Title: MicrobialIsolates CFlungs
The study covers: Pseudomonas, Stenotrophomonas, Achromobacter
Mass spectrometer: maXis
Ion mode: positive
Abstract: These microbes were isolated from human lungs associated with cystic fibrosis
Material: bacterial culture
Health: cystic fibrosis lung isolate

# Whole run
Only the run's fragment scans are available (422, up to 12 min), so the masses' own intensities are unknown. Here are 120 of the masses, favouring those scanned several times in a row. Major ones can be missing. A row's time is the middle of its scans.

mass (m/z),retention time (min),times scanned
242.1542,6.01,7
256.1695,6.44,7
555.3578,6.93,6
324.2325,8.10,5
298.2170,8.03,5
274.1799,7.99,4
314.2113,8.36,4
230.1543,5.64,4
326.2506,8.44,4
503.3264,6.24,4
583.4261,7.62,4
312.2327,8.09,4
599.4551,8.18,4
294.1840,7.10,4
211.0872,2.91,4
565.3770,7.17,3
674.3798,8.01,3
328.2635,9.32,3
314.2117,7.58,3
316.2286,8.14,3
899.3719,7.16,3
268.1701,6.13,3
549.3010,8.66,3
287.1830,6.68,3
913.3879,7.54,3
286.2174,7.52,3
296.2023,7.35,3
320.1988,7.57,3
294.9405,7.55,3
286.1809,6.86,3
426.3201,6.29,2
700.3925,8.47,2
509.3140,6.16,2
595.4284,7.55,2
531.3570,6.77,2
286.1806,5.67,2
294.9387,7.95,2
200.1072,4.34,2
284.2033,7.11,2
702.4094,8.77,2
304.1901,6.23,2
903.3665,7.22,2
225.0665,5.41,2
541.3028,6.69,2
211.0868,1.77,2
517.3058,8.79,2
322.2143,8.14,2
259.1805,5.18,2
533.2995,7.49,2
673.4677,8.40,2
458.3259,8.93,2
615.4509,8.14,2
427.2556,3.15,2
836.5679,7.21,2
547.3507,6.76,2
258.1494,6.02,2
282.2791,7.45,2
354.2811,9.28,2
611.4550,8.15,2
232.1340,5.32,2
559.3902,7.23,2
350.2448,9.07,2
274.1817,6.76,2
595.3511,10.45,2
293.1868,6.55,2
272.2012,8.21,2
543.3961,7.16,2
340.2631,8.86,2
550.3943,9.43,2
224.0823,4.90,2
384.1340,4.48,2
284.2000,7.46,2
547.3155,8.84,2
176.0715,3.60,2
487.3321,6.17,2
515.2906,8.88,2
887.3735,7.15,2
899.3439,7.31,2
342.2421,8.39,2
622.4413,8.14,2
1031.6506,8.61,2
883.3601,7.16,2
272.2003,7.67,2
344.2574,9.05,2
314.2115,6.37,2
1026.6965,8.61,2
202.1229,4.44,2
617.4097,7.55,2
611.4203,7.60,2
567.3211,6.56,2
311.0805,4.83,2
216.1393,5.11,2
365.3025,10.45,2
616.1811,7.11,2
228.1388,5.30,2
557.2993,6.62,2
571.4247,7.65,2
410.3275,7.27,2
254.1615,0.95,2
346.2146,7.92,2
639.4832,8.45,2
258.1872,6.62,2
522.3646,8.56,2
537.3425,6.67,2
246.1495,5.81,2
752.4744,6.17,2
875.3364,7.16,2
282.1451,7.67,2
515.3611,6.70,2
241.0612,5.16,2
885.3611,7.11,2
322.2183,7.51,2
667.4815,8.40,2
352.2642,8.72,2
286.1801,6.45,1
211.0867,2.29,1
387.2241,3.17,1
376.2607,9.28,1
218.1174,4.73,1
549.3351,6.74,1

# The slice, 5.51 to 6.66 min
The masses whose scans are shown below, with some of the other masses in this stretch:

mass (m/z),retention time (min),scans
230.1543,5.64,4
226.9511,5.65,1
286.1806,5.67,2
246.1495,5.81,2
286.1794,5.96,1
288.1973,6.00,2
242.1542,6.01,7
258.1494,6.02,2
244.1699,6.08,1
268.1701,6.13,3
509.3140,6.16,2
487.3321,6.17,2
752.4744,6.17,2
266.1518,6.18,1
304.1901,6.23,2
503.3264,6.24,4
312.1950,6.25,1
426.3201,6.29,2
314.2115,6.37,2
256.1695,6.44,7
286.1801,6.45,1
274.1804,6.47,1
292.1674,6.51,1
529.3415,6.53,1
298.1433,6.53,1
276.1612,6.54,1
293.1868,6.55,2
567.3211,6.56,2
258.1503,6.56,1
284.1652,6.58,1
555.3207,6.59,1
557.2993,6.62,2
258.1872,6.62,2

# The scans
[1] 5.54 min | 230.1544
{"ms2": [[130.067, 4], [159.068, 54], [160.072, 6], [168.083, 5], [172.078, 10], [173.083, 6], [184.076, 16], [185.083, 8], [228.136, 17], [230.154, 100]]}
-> Likely formula C15H19NO ([M+H]+, ion C15H20NO+). Estimated probability 0.99. Class: Quinolines and derivatives.
Structure candidates for C15H19NO [M+H]+, most likely first: 0.15 2-hexyl-1H-quinolin-4-one, CCCCCCc1cc(=O)c2ccccc2[nH]1 (in silico); 0.06 2-(2,3-dimethylbutyl)quinoline-4-one, CC(C)C(C)Cc1cc(=O)c2ccccc2[nH]1; 0.79 none of these
Peaks: m/z 172.078 C11H10NO+ loss of C4H10; m/z 230.154 precursor

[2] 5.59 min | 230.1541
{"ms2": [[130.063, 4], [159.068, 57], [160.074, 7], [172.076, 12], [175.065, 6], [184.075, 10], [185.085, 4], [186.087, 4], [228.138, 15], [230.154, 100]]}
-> Likely formula C15H19NO ([M+H]+, ion C15H20NO+). Estimated probability 0.99. Class: Quinolines and derivatives.
Structure candidates for C15H19NO [M+H]+, most likely first: 0.15 2-hexyl-1H-quinolin-4-one, CCCCCCc1cc(=O)c2ccccc2[nH]1 (in silico); 0.06 2-(2,3-dimethylbutyl)quinoline-4-one, CC(C)C(C)Cc1cc(=O)c2ccccc2[nH]1; 0.79 none of these
Peaks: m/z 172.076 C11H10NO+ loss of C4H10; m/z 230.154 precursor

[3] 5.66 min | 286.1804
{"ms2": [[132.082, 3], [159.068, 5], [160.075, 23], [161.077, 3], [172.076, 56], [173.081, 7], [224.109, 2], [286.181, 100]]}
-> Likely formula C18H23NO2 ([M+H]+, ion C18H24NO2+). Estimated probability 0.97. Class: Quinolines and derivatives.
Peaks: m/z 132.082 C9H10N+ loss of C9H14O2; m/z 160.075 C10H10NO+ loss of C8H14O; m/z 172.076 C11H10NO+ loss of C7H14O; m/z 224.109 C15H14NO+; m/z 286.181 precursor

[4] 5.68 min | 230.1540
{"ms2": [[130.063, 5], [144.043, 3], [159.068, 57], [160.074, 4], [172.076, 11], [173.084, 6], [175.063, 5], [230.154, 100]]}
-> Likely formula C15H19NO ([M+H]+, ion C15H20NO+). Estimated probability 0.99. Class: Quinolines and derivatives.
Structure candidates for C15H19NO [M+H]+, most likely first: 0.19 2-hexyl-1H-quinolin-4-one, CCCCCCc1cc(=O)c2ccccc2[nH]1 (in silico); 0.07 2-(2,3-dimethylbutyl)quinoline-4-one, CC(C)C(C)Cc1cc(=O)c2ccccc2[nH]1; 0.74 none of these
Peaks: m/z 144.043 C9H6NO+ loss of C6H14; m/z 172.076 C11H10NO+ loss of C4H10; m/z 230.154 precursor

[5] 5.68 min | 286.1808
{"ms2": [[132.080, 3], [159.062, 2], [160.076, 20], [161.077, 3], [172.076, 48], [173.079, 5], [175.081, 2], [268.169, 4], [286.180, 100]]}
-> Likely formula C18H23NO2 ([M+H]+, ion C18H24NO2+). Estimated probability 0.96. Class: Quinolines and derivatives.
Peaks: m/z 132.080 C9H10N+ loss of C9H14O2; m/z 160.076 C10H10NO+ loss of C8H14O; m/z 172.076 C11H10NO+ loss of C7H14O; m/z 268.169 C18H22NO+ loss of H2O; m/z 286.180 precursor

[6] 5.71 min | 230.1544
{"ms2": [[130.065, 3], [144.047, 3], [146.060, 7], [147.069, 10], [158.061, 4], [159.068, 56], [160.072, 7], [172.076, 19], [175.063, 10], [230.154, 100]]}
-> Likely formula C15H19NO ([M+H]+, ion C15H20NO+). Estimated probability 0.96. Class: Quinolines and derivatives.
Structure candidates for C15H19NO [M+H]+, most likely first: 0.19 2-hexyl-1H-quinolin-4-one, CCCCCCc1cc(=O)c2ccccc2[nH]1 (in silico); 0.07 2-(2,3-dimethylbutyl)quinoline-4-one, CC(C)C(C)Cc1cc(=O)c2ccccc2[nH]1; 0.74 none of these
Peaks: m/z 130.065 C9H8N+ loss of C6H12O; m/z 146.060 C9H8NO+ loss of C6H12; m/z 158.061 C10H8NO+ loss of C5H12; m/z 172.076 C11H10NO+ loss of C4H10; m/z 230.154 precursor

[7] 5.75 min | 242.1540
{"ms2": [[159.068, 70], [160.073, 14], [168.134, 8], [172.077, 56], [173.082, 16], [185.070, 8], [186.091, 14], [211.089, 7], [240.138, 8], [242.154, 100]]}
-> Ion formula C16H20NO+; adduct and structure open. Estimated probability 1.00. Class: Quinolines and derivatives.
Peaks: m/z 172.077 C11H10NO+ loss of C5H10; m/z 186.091 C12H12NO+ loss of C4H8; m/z 242.154 precursor

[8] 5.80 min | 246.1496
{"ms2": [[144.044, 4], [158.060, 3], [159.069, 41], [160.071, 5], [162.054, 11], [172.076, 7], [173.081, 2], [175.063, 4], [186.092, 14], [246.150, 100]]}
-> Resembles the [M+H]+ spectrum of HHQ (CCCCCCCc1cc(=O)c2ccccc2[nH]1, m/z 244.1696); the precursor differs by +O -CH2. So [M+H]+ of C15H19NO2. The link is tentative.
Peaks: m/z 158.060 C10H8NO+ loss of C5H12O; m/z 162.054 C9H8NO2+ loss of C6H12; m/z 172.076 C11H10NO+ loss of C4H10O; m/z 186.092 C12H12NO+ loss of C3H8O; m/z 246.150 precursor

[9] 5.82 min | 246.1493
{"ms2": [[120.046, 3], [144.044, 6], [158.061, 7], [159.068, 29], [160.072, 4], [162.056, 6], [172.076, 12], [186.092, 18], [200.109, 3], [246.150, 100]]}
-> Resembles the [M+H]+ spectrum of HHQ (CCCCCCCc1cc(=O)c2ccccc2[nH]1, m/z 244.1696); the precursor differs by +O -CH2. Formula C15H19NO2, [M+H]+. The formula is firmer than the structure.
Peaks: m/z 120.046 C7H6NO+ loss of C8H14O; m/z 144.044 C9H6NO+ loss of C6H14O; m/z 158.061 C10H8NO+ loss of C5H12O; m/z 162.056 C9H8NO2+ loss of C6H12; m/z 172.076 C11H10NO+ loss of C4H10O; m/z 186.092 C12H12NO+ loss of C3H8O; m/z 246.150 precursor

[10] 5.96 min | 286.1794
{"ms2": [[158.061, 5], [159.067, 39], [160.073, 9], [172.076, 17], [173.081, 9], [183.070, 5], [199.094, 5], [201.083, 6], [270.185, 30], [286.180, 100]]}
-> Best ion formula, uncertain: C18H24NO2+. This spectrum alone may not be enough to confirm it.

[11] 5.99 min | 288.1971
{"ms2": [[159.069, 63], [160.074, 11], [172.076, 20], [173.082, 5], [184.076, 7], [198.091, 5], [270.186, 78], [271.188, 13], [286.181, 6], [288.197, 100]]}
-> Ion formula C18H26NO2+; adduct and structure open. Estimated probability 1.00. Class: Quinolines and derivatives.
Peaks: m/z 172.076 C11H10NO+ loss of C7H16O; m/z 270.186 C18H24NO+ loss of H2O; m/z 288.197 precursor

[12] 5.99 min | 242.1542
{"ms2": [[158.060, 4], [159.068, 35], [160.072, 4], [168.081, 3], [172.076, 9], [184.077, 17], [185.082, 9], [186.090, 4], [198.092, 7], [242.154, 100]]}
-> [M+H]+, C16H19NO, CCCCC=CCc1cc(=O)c2ccccc2[nH]1, 2-(hept-2-en-1-yl)quinolin-4(1H)-one [level 2].
Peaks: m/z 158.060 C10H8NO+ loss of C6H12; m/z 172.076 C11H10NO+ loss of C5H10; m/z 184.077 C12H10NO+ loss of C4H10; m/z 186.090 C12H12NO+ loss of C4H8; m/z 198.092 C13H12NO+ loss of C3H8; m/z 242.154 precursor

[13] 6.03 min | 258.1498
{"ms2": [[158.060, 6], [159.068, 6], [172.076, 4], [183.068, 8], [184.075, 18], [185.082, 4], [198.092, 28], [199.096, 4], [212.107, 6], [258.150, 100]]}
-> Ion C16H20NO2+; neutral C16H19NO2, RDBE 8; structure open.
Peaks: m/z 158.060 C10H8NO+ loss of C6H12O; m/z 172.076 C11H10NO+ loss of C5H10O; m/z 184.075 C12H10NO+ loss of C4H10O; m/z 198.092 C13H12NO+ loss of C3H8O; m/z 212.107 C14H14NO+ loss of C2H6O; m/z 258.150 precursor

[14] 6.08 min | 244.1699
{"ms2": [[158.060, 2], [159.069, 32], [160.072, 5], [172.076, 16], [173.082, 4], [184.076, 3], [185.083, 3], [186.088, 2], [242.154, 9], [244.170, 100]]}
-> Best structure, with high confidence: HHQ, CCCCCCCc1cc(=O)c2ccccc2[nH]1 (C16H21NO, [M+H]+). Estimated probability 0.97. Class: Quinolines and derivatives.
Structure candidates for C16H21NO [M+H]+, most likely first: 0.97 HHQ, CCCCCCCc1cc(=O)c2ccccc2[nH]1; 0.03 none of these
Peaks: m/z 158.060 C10H8NO+ loss of C6H14; m/z 172.076 C11H10NO+ loss of C5H12; m/z 244.170 precursor

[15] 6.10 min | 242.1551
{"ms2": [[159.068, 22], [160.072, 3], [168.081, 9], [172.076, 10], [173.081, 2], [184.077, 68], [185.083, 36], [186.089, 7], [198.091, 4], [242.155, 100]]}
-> Tentative: 2-(hept-2-en-1-yl)quinolin-4(1H)-one (C16H19NO, [M+H]+), O=c1cc(CC=CCCCC)[nH]c2ccccc12, or a close isomer.
Peaks: m/z 172.076 C11H10NO+ loss of C5H10; m/z 184.077 C12H10NO+ loss of C4H10; m/z 198.091 C13H12NO+ loss of C3H8; m/z 242.155 precursor

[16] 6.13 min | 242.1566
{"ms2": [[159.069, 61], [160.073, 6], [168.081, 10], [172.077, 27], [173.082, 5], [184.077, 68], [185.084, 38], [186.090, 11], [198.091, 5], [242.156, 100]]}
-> Ion formula C16H20NO+; adduct and structure open. Estimated probability 1.00.
Peaks: m/z 168.081 C12H10N+ loss of C4H10O; m/z 172.077 C11H10NO+ loss of C5H10; m/z 184.077 C12H10NO+ loss of C4H10; m/z 198.091 C13H12NO+ loss of C3H8; m/z 242.156 precursor

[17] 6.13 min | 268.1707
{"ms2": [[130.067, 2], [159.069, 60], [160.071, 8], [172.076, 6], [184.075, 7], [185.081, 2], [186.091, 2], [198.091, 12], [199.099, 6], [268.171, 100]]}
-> Likely formula C18H21NO ([M+H]+, ion C18H22NO+). Estimated probability 0.94. Class: Quinolines and derivatives.
Peaks: m/z 172.076 C11H10NO+ loss of C7H12; m/z 184.075 C12H10NO+ loss of C6H12; m/z 186.091 C12H12NO+ loss of C6H10; m/z 198.091 C13H12NO+ loss of C5H10; m/z 268.171 precursor

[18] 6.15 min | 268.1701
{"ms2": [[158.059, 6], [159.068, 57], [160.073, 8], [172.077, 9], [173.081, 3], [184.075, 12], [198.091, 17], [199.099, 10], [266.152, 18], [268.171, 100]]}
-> Likely formula C18H21NO ([M+H]+, ion C18H22NO+). Estimated probability 0.92. Class: Quinolines and derivatives.
Peaks: m/z 158.059 C10H8NO+ loss of C8H14; m/z 172.077 C11H10NO+ loss of C7H12; m/z 184.075 C12H10NO+ loss of C6H12; m/z 198.091 C13H12NO+ loss of C5H10; m/z 268.171 precursor

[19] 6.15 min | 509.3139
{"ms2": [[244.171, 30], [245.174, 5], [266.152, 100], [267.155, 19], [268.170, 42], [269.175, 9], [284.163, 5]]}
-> Best ion formula, uncertain: C32H42N2NaO2+. Estimated probability 0.77.
Peaks: m/z 244.171 C16H22NO+

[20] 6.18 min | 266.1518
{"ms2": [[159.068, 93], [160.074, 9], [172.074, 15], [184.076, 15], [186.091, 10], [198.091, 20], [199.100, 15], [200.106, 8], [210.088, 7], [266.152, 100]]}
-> Candidate ion formulas, none certain: C18H20NO+ 0.37; C13H20N3O3+ 0.23.

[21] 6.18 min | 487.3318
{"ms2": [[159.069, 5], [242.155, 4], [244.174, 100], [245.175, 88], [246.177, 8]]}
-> Ion formula C32H43N2O2+; adduct and structure open. Some main peaks are unassigned, so the spectrum may be mixed.

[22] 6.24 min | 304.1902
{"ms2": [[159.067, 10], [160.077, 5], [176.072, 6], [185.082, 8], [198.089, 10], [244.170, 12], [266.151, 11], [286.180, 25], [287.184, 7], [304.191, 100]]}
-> Ion formula C18H26NO3+; adduct and structure open. Estimated probability 1.00. Class: Quinolines and derivatives.
Peaks: m/z 160.077 C10H10NO+ loss of C8H16O2; m/z 176.072 C10H10NO2+ loss of C8H16O; m/z 244.170 C16H22NO+ loss of C2H4O2; m/z 286.180 C18H24NO2+ loss of H2O; m/z 304.191 precursor

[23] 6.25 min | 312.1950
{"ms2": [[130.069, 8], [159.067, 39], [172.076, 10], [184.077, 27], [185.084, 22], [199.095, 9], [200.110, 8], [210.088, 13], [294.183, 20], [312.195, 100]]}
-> Precursor loses H2O to 294.183. Candidate ion formulas, none certain: C20H26NO2+ 0.93. Top candidate: [M+H]+ of C20H25NO2. If C20H26NO2+: peaks explained: 294.183 C20H24NO+, 184.077 C12H10NO+, 172.076 C11H10NO+.

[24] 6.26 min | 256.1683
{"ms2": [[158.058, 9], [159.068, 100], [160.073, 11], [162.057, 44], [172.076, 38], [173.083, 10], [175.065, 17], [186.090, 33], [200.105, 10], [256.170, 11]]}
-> Ion formula C17H22NO+; adduct and structure open. Estimated probability 1.00.
Peaks: m/z 172.076 C11H10NO+ loss of C6H12; m/z 186.090 C12H12NO+ loss of C5H10; m/z 200.105 C13H14NO+ loss of C4H8; m/z 256.170 precursor

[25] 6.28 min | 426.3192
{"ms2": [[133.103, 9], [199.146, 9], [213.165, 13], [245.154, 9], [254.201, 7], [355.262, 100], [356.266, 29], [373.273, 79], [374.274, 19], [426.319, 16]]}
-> C24H40O5, seen as [M+NH4]+. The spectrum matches cholic acid, CC(CCC(=O)O)C1CCC2C3C(O)CC4CC(O)CCC4(C)C3CC(O)C12C (MSI level 2). Isomers are not excluded. Belongs to Steroids and steroid derivatives.
Peaks: m/z 133.103 C10H13+; m/z 213.165 C16H21+; m/z 355.262 C24H35O2+; m/z 373.273 C24H37O3+ loss of 2 H2O + NH3; m/z 426.319 precursor

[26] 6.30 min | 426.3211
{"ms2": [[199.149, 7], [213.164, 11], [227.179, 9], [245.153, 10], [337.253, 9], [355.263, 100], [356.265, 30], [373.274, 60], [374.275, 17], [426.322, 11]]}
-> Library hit: cholic acid; C24H40O5; [M+NH4]+; CC(CCC(=O)O)C1CCC2C3C(O)CC4CC(O)CCC4(C)C3CC(O)C12C. Compound class: Lipids and lipid-like molecules > Steroids and steroid derivatives.
Peaks: m/z 199.149 C15H19+; m/z 213.164 C16H21+; m/z 227.179 C17H23+; m/z 337.253 C24H33O+; m/z 355.263 C24H35O2+; m/z 373.274 C24H37O3+ loss of 2 H2O + NH3; m/z 426.322 precursor

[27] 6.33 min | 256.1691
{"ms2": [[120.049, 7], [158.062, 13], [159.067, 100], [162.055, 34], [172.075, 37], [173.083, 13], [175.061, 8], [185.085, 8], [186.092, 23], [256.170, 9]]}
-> Ion formula C17H22NO+; adduct and structure open. Estimated probability 1.00. Class: Quinolines and derivatives.
Peaks: m/z 172.075 C11H10NO+ loss of C6H12; m/z 186.092 C12H12NO+ loss of C5H10; m/z 256.170 precursor

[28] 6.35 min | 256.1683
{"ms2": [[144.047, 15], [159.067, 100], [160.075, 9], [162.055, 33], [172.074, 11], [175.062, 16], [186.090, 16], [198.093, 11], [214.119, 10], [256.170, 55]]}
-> Ion formula C17H22NO+; adduct and structure open. Estimated probability 1.00. Class: Quinolines and derivatives.
Peaks: m/z 160.075 C10H10NO+ loss of C7H12; m/z 186.090 C12H12NO+ loss of C5H10; m/z 198.093 C13H12NO+ loss of C4H10; m/z 256.170 precursor

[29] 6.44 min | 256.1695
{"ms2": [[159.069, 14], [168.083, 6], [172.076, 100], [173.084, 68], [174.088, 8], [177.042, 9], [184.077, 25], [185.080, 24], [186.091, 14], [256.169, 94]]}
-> Ion formula C17H22NO+; adduct and structure open. Estimated probability 1.00. Class: Quinolines and derivatives.
Peaks: m/z 168.083 C12H10N+ loss of C5H12O; m/z 172.076 C11H10NO+ loss of C6H12; m/z 184.077 C12H10NO+ loss of C5H12; m/z 186.091 C12H12NO+ loss of C5H10; m/z 256.169 precursor

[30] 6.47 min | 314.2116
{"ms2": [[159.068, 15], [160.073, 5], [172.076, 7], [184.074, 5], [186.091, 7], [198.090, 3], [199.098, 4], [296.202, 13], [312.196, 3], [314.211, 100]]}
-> C20H28NO2+ fits the precursor's mass; [M+H]+ of C20H27NO2. Structure not assigned.
Peaks: m/z 172.076 C11H10NO+ loss of C9H18O; m/z 186.091 C12H12NO+ loss of C8H16O; m/z 198.090 C13H12NO+ loss of C7H16O; m/z 296.202 C20H26NO+ loss of H2O; m/z 314.211 precursor

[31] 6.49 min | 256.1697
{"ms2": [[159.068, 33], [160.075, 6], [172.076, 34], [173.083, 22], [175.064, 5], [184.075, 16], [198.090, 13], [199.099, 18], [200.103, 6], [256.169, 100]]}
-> Formula only (level 4): ion C17H22NO+; adduct uncertain.
Peaks: m/z 160.075 C10H10NO+ loss of C7H12; m/z 172.076 C11H10NO+ loss of C6H12; m/z 184.075 C12H10NO+ loss of C5H12; m/z 198.090 C13H12NO+ loss of C4H10; m/z 256.169 precursor

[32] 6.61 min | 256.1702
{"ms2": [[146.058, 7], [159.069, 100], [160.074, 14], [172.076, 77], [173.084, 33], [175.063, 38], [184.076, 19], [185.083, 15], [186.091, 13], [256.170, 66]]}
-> Ion formula C17H22NO+; adduct and structure open. Estimated probability 1.00. Class: Quinolines and derivatives.
Peaks: m/z 146.058 C9H8NO+ loss of C8H14; m/z 172.076 C11H10NO+ loss of C6H12; m/z 184.076 C12H10NO+ loss of C5H12; m/z 186.091 C12H12NO+ loss of C5H10; m/z 256.170 precursor

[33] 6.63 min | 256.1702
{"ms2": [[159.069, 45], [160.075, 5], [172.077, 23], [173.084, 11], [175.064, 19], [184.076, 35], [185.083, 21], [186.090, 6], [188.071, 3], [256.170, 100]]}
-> Candidate ion formulas, none certain: C17H22NO+ 0.88. Top candidate: [M+H]+ of C17H21NO. If C17H22NO+: fragments: 186.090 C12H12NO+, 184.076 C12H10NO+, 172.077 C11H10NO+.

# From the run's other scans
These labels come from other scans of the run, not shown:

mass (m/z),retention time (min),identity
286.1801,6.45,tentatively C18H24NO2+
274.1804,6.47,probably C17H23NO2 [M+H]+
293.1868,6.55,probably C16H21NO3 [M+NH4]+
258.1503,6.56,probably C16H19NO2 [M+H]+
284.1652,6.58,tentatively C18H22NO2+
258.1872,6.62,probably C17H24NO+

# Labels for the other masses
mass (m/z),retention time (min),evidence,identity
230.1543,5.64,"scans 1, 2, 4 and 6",probably C15H19NO [M+H]+
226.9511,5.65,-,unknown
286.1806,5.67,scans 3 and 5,probably C18H23NO2 [M+H]+
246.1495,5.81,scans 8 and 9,probably C15H19NO2 [M+H]+
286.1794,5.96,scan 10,tentatively C18H24NO2+
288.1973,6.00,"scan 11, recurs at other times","C18H26NO2+ (perhaps background, or a peak's tail)"
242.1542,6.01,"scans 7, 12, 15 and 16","putatively 2-(hept-2-en-1-yl)quinolin-4(1H)-one, C16H19NO [M+H]+"
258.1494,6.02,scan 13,C16H20NO2+
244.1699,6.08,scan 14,"HHQ, C16H21NO [M+H]+"
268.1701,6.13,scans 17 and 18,probably C18H21NO [M+H]+
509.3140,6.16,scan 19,tentatively C32H42N2NaO2+
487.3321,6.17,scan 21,probably C32H43N2O2+ (the spectrum may be mixed)
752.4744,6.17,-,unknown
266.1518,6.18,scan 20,unknown
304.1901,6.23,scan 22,C18H26NO3+
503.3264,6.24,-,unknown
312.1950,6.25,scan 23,unknown
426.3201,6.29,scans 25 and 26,"putatively cholic acid, C24H40O5 [M+NH4]+"
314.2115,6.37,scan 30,probably C20H27NO2 [M+H]+
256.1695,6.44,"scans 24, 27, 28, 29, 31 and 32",C17H22NO+
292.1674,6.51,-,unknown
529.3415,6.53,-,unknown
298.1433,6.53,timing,probably [M+Na]+ of the molecule that gives 293.1868 (C16H21NO3)
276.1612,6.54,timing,probably [M+H]+ of the molecule that gives 293.1868 (C16H21NO3)
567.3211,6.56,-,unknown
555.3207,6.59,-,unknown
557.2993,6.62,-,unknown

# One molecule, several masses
- At 6.55 min, 3 masses probably come from one molecule, C16H21NO3: 293.1868 [M+NH4]+, 276.1612 [M+H]+ and 298.1433 [M+Na]+.